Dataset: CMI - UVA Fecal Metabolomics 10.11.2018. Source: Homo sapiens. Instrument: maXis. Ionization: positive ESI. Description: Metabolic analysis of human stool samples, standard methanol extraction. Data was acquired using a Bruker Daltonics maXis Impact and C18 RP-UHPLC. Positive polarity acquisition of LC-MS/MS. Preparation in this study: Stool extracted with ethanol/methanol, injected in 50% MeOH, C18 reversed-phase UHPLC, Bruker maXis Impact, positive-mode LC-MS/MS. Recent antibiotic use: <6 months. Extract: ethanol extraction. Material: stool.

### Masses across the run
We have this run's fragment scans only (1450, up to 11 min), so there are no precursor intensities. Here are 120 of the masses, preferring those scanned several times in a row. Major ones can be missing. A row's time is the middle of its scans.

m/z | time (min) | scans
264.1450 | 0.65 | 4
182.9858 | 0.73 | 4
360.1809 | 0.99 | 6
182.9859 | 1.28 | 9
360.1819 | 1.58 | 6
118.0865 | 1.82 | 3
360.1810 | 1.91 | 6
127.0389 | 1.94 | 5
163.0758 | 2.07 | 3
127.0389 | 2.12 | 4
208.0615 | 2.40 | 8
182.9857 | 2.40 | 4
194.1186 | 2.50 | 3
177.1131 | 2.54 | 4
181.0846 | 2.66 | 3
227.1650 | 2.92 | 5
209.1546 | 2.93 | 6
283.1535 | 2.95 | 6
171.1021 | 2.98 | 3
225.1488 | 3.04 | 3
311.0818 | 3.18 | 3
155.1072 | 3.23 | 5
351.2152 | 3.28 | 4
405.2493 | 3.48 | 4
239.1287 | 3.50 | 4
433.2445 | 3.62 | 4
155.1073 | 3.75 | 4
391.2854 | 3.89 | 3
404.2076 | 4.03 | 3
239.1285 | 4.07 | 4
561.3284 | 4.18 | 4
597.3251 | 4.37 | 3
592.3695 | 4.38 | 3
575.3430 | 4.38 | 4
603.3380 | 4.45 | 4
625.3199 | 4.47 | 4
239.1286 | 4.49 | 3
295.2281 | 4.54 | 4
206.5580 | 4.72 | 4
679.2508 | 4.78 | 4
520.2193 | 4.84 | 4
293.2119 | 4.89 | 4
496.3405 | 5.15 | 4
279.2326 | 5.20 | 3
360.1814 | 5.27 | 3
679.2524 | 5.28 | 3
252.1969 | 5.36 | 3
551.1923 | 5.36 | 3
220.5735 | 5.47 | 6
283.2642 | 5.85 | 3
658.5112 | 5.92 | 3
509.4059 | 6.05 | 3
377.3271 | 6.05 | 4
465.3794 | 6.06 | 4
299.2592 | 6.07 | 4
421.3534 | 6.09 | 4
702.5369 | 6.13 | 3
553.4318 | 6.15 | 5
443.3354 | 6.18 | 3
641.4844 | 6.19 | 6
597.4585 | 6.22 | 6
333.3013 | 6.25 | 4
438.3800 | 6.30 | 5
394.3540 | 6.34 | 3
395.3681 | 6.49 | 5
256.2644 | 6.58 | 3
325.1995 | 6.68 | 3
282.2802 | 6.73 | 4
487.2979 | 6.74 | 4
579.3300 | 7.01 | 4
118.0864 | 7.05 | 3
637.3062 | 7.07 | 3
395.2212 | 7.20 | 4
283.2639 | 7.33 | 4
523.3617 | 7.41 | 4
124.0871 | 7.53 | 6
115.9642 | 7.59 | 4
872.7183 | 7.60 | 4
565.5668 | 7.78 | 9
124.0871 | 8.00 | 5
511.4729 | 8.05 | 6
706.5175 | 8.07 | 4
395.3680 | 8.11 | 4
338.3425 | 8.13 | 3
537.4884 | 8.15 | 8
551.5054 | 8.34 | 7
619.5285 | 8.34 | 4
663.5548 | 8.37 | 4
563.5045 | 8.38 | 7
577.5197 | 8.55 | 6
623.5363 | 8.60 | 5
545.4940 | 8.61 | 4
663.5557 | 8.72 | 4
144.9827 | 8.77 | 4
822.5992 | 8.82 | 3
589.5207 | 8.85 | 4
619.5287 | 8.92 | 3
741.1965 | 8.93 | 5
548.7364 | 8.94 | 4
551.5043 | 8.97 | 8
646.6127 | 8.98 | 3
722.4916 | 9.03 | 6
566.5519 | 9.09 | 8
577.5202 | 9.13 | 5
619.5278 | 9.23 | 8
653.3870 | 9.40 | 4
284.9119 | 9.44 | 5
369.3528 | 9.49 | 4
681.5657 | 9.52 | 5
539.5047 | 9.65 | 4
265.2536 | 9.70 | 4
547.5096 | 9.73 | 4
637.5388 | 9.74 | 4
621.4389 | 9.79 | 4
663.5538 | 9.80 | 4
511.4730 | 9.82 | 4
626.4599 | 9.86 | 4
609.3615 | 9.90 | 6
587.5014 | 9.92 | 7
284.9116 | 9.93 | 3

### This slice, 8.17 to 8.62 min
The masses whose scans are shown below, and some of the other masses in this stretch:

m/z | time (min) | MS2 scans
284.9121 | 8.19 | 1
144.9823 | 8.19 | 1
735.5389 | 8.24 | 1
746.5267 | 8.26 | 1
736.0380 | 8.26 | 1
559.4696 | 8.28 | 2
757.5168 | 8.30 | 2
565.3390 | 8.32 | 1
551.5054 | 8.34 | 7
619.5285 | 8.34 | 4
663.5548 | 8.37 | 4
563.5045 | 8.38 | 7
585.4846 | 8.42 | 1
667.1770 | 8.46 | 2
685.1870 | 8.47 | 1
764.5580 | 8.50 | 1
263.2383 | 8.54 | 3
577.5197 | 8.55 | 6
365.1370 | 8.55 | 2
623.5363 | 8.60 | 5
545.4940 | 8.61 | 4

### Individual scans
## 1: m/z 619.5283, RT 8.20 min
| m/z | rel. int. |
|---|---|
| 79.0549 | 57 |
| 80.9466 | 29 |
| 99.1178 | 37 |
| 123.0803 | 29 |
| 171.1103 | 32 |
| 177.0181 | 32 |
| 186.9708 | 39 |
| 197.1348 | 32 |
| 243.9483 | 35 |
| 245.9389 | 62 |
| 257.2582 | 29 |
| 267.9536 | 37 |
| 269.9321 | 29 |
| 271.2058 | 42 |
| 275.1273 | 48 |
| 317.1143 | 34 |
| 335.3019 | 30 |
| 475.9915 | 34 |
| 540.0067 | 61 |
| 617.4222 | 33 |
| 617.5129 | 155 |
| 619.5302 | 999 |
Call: Small ions: 123.0803 C8H11O+, 79.0549 C6H7+. No formula scored well. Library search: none.

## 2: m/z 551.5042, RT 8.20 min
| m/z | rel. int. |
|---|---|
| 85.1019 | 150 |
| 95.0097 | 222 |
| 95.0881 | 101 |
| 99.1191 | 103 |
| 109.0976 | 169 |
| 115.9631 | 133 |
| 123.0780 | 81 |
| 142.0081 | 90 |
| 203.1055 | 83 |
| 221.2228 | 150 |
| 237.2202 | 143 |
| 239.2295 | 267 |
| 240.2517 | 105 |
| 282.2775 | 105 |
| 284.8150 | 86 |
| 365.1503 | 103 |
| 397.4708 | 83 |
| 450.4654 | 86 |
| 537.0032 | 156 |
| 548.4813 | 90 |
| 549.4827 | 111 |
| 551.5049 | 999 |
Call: Tentative composition C35H67O4+. A better scan would help confirm this. Much of the strong signal is not assigned to this ion.

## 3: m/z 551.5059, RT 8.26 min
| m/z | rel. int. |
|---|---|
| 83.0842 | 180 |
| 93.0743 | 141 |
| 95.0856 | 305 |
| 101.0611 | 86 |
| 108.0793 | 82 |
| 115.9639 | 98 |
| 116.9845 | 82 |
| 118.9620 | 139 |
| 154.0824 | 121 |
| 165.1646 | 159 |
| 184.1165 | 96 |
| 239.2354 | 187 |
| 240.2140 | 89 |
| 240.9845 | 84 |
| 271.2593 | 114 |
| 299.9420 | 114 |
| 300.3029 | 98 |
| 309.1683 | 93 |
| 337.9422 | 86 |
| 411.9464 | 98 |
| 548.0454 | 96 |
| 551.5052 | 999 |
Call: Tentative composition C35H67O4+. A better scan would help confirm this.

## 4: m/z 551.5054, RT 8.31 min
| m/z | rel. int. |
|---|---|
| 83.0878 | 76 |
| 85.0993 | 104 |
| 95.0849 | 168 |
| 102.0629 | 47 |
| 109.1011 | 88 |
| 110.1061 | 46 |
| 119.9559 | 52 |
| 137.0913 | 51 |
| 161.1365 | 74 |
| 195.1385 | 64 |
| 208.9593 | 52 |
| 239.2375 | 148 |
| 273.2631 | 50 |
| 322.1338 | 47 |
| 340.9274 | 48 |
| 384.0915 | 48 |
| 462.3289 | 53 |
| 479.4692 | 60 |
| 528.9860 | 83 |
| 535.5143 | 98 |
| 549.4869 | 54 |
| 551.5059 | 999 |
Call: The ion is C35H67O4+.

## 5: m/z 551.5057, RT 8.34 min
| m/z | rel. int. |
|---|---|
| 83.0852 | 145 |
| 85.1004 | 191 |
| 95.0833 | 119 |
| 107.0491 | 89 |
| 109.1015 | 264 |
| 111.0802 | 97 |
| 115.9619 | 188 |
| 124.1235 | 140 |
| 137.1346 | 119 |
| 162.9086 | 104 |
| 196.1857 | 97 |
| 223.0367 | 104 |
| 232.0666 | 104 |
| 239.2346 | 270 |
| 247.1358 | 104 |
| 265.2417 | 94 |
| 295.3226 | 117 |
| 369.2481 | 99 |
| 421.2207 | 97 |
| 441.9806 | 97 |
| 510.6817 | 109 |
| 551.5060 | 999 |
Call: Tentative composition C35H67O4+.

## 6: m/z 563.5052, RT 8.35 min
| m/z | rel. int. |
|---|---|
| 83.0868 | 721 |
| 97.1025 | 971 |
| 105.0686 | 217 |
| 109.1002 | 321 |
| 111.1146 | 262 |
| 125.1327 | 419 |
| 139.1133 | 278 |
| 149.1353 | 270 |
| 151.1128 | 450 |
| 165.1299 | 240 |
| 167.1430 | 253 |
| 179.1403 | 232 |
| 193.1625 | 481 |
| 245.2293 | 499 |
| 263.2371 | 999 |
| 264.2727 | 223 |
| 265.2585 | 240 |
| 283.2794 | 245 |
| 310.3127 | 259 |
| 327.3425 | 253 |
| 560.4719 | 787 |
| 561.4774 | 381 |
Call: Tentative composition C36H67O4+. Much of the strong signal is not assigned to this ion.

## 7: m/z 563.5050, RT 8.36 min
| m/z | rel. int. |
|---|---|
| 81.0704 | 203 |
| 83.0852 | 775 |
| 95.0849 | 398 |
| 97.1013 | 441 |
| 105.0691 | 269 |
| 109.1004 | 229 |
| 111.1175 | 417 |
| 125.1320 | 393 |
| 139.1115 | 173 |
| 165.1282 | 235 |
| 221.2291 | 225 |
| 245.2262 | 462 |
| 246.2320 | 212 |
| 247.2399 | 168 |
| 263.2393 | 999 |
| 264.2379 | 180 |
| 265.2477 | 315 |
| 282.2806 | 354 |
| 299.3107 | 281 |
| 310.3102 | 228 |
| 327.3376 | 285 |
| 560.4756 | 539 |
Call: Tentative composition C36H67O4+. A better scan would help confirm this.

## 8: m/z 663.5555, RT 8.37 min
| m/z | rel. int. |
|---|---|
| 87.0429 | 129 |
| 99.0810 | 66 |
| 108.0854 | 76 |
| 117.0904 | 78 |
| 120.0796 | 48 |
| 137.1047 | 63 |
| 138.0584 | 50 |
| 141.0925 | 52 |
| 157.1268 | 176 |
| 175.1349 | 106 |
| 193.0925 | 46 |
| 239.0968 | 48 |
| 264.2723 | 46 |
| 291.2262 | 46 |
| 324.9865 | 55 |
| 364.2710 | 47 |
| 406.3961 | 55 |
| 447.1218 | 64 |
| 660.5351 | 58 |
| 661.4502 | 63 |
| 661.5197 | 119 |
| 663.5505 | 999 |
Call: Small ions: 99.0810 C6H11O+. No formula scored well. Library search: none.

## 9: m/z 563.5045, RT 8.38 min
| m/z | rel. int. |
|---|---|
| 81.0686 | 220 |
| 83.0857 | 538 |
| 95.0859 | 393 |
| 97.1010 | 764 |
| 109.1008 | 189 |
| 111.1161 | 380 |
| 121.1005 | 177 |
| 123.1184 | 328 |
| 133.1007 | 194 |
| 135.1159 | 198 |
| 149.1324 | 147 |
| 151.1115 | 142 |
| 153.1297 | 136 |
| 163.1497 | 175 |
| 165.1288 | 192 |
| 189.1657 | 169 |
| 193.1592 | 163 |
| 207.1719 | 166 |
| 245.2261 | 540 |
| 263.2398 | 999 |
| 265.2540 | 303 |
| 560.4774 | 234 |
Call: Tentative composition C36H67O4+. A better scan would help confirm this.

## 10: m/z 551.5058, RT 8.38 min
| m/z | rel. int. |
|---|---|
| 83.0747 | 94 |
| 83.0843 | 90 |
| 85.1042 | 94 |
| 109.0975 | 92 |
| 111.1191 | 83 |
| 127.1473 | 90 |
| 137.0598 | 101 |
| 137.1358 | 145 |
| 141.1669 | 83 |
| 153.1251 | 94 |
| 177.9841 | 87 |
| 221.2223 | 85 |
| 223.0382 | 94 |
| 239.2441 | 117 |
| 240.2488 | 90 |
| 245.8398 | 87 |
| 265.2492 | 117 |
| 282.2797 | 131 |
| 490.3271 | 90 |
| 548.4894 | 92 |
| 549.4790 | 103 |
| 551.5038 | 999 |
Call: Tentative composition C35H67O4+. A better scan would help confirm this.

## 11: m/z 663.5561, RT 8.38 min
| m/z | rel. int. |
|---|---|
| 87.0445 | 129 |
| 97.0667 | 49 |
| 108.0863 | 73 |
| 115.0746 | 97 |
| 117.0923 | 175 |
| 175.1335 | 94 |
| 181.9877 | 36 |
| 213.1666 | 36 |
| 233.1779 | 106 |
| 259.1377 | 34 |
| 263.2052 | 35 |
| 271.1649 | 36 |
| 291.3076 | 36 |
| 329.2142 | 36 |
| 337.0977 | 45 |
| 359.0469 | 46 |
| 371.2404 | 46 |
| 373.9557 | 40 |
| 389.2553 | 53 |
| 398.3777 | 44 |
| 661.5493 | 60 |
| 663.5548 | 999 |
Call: Small ions: 87.0445 C4H7O2+. No formula scored well. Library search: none.

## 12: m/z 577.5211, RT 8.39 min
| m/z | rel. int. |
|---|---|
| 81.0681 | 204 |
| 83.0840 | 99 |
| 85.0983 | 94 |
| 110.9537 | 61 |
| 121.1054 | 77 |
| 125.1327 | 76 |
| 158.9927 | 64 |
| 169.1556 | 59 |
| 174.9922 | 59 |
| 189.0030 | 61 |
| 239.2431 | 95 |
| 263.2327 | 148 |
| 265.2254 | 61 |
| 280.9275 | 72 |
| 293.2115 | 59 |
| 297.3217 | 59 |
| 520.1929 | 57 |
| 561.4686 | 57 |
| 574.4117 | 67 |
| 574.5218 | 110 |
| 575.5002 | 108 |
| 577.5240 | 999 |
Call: Small ions: 125.1327 C9H17+. No formula scored well. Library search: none.

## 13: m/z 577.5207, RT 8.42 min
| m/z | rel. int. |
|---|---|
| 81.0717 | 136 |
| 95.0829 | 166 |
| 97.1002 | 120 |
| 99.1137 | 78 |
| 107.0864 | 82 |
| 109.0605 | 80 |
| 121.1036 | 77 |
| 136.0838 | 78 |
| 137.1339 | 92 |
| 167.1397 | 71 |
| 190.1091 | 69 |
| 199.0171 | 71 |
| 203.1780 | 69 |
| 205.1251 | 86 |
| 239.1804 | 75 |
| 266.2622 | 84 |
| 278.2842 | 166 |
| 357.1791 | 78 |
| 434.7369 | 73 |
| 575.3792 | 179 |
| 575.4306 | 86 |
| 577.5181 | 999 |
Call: Tentative composition C37H69O4+.

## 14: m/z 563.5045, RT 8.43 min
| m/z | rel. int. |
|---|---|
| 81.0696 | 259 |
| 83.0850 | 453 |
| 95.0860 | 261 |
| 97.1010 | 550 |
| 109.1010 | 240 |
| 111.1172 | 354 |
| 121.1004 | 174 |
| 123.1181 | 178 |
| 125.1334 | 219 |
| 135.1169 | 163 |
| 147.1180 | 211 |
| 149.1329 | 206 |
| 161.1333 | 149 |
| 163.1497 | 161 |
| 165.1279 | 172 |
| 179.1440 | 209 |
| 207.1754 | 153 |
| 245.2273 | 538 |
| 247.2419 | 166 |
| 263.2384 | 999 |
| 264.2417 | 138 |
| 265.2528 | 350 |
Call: The ion is C36H67O4+. Class: Fatty Acyls.
Peak assignments:
265.2528 C18H33O+
263.2384 C18H31O+
247.2419 C18H31+
245.2273 C18H29+
207.1754 C14H23O+
179.1440 C12H19O+
165.1279 C11H17O+
161.1333 C12H17+
149.1329 C11H17+
147.1180 C11H15+
135.1169 C10H15+
125.1334 C9H17+
121.1004 C9H13+
111.1172 C8H15+
109.1010 C8H13+
97.1010 C7H13+
95.0860 C7H11+
83.0850 C6H11+
81.0696 C6H9+

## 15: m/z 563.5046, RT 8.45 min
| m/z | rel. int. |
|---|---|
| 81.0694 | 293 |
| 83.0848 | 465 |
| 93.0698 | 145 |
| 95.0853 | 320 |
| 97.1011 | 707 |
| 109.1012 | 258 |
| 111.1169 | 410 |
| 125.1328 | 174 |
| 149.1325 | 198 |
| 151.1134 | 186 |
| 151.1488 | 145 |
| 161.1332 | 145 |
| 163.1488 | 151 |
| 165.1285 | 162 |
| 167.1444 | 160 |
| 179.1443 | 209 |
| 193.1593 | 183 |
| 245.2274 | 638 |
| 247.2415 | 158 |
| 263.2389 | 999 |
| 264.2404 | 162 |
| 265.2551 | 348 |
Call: The ion is C36H67O4+. Class: Fatty Acyls.
Peak assignments:
247.2415 C18H31+
245.2274 C18H29+
193.1593 C13H21O+
179.1443 C12H19O+
165.1285 C11H17O+
163.1488 C12H19+
161.1332 C12H17+
151.1488 C11H19+
149.1325 C11H17+
125.1328 C9H17+
111.1169 C8H15+
109.1012 C8H13+
97.1011 C7H13+
95.0853 C7H11+
93.0698 C7H9+
83.0848 C6H11+
81.0694 C6H9+

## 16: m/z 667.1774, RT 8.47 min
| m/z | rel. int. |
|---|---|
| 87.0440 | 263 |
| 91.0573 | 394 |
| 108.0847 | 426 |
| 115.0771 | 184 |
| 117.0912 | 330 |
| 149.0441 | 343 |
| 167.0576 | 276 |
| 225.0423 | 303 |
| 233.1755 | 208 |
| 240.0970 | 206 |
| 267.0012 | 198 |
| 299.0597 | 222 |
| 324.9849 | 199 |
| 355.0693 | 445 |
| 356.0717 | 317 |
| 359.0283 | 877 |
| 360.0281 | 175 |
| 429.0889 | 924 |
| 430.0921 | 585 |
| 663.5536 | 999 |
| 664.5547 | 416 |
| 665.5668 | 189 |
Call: Reads as siloxane background ion. A better scan would help confirm this.

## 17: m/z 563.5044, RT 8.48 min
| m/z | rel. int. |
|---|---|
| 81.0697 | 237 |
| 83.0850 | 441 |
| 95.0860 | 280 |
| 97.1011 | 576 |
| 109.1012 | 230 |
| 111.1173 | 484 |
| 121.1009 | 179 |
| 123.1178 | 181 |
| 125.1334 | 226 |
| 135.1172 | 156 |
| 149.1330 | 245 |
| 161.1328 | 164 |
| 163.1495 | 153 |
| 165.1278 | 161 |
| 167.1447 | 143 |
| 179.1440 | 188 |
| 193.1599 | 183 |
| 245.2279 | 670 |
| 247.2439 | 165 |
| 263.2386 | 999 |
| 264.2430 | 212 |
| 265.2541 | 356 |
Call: The ion is C36H67O4+. Class: Fatty Acyls.
Peak assignments:
265.2541 C18H33O+
193.1599 C13H21O+
179.1440 C12H19O+
165.1278 C11H17O+
161.1328 C12H17+
149.1330 C11H17+
135.1172 C10H15+
125.1334 C9H17+
123.1178 C9H15+
121.1009 C9H13+
111.1173 C8H15+
109.1012 C8H13+
97.1011 C7H13+
95.0860 C7H11+
83.0850 C6H11+
81.0697 C6H9+

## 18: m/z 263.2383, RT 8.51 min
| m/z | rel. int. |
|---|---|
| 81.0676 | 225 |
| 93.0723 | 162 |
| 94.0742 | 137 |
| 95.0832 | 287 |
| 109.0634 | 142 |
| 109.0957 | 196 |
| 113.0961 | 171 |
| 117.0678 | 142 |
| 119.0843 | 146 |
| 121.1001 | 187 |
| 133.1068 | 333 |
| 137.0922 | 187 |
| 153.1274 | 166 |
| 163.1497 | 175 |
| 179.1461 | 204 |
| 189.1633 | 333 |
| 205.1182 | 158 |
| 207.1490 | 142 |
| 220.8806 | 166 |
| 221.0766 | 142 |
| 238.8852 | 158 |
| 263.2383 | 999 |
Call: Tentative composition C18H31O+. Much of the strong signal is not assigned to this ion.

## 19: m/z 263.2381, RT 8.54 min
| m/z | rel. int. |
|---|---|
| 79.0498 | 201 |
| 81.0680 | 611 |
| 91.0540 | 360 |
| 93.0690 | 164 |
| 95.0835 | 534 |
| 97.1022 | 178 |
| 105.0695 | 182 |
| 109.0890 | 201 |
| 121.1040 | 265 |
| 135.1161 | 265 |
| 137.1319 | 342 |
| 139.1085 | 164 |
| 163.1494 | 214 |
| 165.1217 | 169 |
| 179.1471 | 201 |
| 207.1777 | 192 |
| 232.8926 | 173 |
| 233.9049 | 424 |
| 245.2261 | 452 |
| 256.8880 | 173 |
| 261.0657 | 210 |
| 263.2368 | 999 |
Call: The ion is C18H31O+. Much of the strong signal is not assigned to this ion.

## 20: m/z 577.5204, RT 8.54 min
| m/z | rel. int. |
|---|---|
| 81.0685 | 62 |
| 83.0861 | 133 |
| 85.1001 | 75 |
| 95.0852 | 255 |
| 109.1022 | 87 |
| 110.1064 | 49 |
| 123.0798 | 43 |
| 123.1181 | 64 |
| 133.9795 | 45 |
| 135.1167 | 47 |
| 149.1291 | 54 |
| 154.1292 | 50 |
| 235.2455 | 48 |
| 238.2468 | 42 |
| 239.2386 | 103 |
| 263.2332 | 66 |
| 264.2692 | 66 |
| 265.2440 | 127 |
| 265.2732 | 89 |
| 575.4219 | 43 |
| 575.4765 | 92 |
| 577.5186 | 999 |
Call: Tentative composition C37H69O4+.

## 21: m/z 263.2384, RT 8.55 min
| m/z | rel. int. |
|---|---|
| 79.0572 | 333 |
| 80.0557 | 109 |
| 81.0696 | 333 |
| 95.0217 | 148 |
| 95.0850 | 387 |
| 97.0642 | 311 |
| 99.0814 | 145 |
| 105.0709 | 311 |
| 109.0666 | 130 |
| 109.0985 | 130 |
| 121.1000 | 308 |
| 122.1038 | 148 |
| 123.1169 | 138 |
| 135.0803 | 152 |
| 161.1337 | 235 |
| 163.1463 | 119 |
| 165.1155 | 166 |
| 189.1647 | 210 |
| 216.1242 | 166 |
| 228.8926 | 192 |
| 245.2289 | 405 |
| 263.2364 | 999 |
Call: The ion is C18H31O+.

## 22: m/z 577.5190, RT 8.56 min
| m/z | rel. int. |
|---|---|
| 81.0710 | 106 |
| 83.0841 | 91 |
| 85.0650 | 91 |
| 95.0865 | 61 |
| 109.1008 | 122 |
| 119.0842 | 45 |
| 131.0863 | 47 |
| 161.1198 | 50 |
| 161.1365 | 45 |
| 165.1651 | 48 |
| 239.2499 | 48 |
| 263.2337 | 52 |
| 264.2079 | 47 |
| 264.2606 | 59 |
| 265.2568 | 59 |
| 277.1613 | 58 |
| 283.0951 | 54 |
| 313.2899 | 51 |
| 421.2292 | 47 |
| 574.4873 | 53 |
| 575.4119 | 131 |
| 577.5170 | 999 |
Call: Small ions: 131.0863 C10H11+, 109.1008 C8H13+, 85.0650 C5H9O+. No formula scored well. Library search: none.

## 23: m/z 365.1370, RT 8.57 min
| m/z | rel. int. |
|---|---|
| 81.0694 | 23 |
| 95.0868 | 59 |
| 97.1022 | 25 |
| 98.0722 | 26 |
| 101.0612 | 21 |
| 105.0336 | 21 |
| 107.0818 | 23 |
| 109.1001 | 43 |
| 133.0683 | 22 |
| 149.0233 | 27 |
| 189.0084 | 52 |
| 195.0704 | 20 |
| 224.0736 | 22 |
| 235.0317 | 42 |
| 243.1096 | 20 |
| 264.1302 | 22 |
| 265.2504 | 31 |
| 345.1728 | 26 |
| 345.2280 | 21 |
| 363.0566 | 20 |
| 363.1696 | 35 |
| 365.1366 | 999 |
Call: Tentative composition C20H22NaO5+.

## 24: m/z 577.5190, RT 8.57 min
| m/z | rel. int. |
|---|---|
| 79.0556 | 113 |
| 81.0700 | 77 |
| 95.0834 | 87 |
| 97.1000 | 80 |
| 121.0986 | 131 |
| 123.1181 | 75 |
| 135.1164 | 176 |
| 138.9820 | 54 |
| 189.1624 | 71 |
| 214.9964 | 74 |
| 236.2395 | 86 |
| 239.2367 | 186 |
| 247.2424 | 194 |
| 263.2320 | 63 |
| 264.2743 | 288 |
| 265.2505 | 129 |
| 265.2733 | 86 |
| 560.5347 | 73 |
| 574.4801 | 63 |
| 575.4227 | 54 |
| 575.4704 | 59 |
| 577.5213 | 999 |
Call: Small ions: 135.1164 C10H15+, 81.0700 C6H9+. No formula scored well. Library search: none.

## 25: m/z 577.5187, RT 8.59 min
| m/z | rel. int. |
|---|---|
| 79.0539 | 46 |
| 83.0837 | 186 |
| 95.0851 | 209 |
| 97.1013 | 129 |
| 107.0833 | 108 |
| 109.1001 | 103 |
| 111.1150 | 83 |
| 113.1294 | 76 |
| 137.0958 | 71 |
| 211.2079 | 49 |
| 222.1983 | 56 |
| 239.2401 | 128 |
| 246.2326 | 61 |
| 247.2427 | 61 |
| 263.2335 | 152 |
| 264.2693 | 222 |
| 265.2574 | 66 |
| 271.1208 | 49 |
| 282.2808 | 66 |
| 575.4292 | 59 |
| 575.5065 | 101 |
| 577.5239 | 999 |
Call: Small ions: 97.1013 C7H13+, 95.0851 C7H11+, 79.0539 C6H7+. No formula scored well. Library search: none.

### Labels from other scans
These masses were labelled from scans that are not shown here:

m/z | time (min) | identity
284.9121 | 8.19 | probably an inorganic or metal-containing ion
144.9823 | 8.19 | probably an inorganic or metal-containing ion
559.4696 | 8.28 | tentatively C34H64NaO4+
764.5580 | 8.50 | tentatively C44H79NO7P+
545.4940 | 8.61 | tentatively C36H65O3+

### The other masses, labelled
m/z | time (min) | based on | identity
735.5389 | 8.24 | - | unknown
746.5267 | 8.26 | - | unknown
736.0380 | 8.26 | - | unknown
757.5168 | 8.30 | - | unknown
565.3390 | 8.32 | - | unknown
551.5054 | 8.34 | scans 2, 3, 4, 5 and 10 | tentatively C35H67O4+ (the spectrum may be mixed)
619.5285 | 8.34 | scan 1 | unknown
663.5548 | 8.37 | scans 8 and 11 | unknown
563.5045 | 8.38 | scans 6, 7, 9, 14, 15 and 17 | tentatively C36H67O4+ (the spectrum may be mixed)
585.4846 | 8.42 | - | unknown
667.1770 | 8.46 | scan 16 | probably a siloxane background ion
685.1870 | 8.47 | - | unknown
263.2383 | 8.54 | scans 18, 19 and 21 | tentatively C18H31O+ (the spectrum may be mixed)
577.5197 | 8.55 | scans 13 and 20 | tentatively C37H69O4+
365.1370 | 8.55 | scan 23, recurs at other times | tentatively C20H22NaO5+ (perhaps background, or a peak's tail)
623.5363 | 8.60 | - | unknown